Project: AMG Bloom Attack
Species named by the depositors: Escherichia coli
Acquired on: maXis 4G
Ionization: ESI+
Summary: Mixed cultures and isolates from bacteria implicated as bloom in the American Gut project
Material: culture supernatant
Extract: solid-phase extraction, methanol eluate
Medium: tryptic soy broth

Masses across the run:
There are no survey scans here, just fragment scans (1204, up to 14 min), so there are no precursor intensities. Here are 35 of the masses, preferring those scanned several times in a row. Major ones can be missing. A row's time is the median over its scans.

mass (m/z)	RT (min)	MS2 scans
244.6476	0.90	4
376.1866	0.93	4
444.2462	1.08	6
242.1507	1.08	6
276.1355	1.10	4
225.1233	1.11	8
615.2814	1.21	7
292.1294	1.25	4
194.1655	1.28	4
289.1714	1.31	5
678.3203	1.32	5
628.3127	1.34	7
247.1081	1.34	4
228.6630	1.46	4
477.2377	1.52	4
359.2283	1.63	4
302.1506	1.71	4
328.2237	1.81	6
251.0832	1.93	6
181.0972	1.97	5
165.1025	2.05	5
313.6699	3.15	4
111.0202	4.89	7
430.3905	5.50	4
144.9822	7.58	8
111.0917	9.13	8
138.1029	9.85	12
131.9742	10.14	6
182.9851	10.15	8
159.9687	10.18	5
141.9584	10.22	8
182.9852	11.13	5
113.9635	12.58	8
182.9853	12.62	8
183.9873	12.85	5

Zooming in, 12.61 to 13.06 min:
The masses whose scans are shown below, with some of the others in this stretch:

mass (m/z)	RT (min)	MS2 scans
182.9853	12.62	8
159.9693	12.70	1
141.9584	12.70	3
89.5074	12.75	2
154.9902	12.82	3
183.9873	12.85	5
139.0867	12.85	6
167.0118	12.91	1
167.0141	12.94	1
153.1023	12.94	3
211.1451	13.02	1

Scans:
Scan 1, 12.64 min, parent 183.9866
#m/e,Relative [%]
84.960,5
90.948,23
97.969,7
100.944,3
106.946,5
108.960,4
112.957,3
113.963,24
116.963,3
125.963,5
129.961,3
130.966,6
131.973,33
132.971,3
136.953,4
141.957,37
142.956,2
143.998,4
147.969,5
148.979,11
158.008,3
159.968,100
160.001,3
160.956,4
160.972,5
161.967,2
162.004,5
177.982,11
Likely inorganic or metal-containing ion. (p = 0.80)

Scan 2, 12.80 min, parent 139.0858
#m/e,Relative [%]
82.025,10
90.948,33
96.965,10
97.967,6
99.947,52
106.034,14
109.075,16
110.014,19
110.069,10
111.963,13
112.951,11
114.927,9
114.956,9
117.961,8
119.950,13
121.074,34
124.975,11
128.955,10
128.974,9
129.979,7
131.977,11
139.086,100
Ion formula C7H11N2O+; adduct and structure open. A better scan would help confirm this. Some main peaks are unassigned, so the spectrum may be mixed.

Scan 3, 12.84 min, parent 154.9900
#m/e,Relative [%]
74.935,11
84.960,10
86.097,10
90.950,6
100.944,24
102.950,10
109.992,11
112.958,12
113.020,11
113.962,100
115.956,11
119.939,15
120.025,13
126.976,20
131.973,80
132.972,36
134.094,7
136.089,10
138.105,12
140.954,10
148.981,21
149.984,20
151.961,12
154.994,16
Likely inorganic or metal-containing ion. A better scan would help confirm this. (p = 0.78)

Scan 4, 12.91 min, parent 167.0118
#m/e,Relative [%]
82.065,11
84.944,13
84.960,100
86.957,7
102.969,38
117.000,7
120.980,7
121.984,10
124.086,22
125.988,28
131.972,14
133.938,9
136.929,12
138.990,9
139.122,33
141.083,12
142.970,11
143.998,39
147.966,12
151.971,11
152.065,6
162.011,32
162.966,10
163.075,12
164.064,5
Likely calcium adduct ion: CaC5H7N2O2+. A better scan would help confirm this. (p = 0.86)

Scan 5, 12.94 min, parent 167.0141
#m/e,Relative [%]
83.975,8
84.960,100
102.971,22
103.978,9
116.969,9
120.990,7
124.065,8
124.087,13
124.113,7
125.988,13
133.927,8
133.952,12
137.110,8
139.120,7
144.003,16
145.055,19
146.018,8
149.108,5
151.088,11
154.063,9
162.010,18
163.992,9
Likely calcium adduct ion: CaC5H7N2O2+. A better scan would help confirm this. (p = 0.85)

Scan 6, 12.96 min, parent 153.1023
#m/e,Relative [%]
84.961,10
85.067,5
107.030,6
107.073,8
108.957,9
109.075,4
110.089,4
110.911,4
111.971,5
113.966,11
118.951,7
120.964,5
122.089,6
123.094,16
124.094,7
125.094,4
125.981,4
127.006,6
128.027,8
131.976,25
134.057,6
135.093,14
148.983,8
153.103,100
Ion formula C8H13N2O+; adduct and structure open. A better scan would help confirm this.

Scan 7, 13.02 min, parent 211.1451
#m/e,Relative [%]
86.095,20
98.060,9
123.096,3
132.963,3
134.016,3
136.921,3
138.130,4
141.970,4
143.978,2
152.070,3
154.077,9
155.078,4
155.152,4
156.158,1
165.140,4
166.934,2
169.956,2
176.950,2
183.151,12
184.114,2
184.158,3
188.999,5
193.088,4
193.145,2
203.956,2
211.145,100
C11H19N2O2+; most likely C11H18N2O2 as [M+H]+. No structure assigned.

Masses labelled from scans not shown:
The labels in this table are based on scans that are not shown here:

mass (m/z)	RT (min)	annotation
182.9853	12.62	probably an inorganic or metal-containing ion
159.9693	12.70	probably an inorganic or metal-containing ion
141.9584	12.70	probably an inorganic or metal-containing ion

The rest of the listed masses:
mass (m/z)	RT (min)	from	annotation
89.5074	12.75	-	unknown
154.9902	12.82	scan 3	probably an inorganic or metal-containing ion
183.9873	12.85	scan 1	probably an inorganic or metal-containing ion
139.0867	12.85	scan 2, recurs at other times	probably C7H11N2O+ (the spectrum may be mixed) (perhaps background, or a peak's tail)
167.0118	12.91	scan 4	probably a calcium adduct ion
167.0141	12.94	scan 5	probably a calcium adduct ion
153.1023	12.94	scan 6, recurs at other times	probably C8H13N2O+ (perhaps background, or a peak's tail)
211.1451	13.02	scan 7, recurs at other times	probably C11H18N2O2 [M+H]+ (perhaps background, or a peak's tail)